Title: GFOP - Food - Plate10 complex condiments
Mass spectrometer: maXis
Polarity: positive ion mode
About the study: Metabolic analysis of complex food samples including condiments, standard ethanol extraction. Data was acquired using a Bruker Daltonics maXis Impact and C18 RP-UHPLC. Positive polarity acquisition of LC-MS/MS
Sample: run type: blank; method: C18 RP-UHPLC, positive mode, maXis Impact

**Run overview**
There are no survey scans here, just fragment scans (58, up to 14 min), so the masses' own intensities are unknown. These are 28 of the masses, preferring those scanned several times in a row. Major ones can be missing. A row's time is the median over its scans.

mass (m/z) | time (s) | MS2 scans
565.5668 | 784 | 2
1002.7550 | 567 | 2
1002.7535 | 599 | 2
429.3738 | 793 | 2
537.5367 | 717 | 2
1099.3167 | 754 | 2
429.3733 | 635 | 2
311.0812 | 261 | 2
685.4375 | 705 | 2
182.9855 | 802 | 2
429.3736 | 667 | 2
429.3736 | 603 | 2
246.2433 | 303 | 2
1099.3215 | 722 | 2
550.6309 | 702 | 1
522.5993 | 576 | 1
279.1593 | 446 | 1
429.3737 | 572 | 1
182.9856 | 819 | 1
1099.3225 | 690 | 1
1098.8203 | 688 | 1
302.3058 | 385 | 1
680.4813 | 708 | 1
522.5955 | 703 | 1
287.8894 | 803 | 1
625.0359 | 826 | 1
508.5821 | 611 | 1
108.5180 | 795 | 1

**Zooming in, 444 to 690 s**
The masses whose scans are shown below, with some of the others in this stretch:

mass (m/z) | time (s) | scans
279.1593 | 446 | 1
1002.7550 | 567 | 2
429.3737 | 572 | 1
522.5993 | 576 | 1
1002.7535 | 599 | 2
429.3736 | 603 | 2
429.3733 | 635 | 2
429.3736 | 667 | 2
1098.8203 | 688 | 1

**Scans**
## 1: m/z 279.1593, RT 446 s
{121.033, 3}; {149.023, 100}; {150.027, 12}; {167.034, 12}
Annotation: [M+H]+ of C16H22O4; best candidate, uncertain: MEHP, CCCCC(CC)COC(=O)c1ccccc1C(=O)O. Class: Benzene and substituted derivatives.
Assigned peaks: 167.034 C8H7O4+ | 149.023 C8H5O3+
Candidates for C16H22O4 [M+H]+, with the chance of each: MEHP, CCCCC(CC)COC(=O)c1ccccc1C(=O)O 0.65 | Octyl hydrogen phthalate, CCCCCCCCOC(=O)c1ccccc1C(=O)O 0.04 | none of these 0.31

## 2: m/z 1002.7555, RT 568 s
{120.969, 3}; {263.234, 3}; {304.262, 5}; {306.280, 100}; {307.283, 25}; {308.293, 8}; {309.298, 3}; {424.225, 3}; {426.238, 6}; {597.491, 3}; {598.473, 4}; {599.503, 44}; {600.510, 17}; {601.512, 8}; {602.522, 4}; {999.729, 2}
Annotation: Ion C59H105NO9P+, likely [M+H]+ of C59H104NO9P; structure open.
Assigned peaks: 599.503 C39H67O4+ | 426.238 C22H37NO5P+ | 308.293 C20H38NO+ | 306.280 C20H36NO+ | 304.262 C20H34NO+

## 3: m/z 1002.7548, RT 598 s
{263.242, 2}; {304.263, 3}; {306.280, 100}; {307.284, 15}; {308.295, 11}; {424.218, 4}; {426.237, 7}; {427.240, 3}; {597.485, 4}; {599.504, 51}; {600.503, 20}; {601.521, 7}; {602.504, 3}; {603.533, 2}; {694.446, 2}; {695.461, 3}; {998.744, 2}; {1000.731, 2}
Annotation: Ion C59H105NO9P+, likely [M+H]+ of C59H104NO9P; structure open. Class: Glycerophospholipids.
Assigned peaks: 599.504 C39H67O4+ | 308.295 C20H38NO+ | 306.280 C20H36NO+

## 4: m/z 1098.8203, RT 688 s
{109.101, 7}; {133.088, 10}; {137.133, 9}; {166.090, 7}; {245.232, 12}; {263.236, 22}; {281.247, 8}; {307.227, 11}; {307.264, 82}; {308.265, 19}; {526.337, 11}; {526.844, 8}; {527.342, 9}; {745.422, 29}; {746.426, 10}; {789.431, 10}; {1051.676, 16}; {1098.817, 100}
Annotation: No confident match or formula.

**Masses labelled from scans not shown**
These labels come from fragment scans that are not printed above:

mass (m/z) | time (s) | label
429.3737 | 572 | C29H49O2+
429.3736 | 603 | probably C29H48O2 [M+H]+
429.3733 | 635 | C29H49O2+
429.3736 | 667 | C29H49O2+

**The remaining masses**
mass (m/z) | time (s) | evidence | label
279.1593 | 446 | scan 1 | tentatively MEHP, C16H22O4 [M+H]+, usually a lab contaminant
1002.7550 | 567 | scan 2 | probably C59H104NO9P [M+H]+
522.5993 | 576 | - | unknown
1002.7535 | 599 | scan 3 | probably C59H104NO9P [M+H]+
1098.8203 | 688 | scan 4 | unknown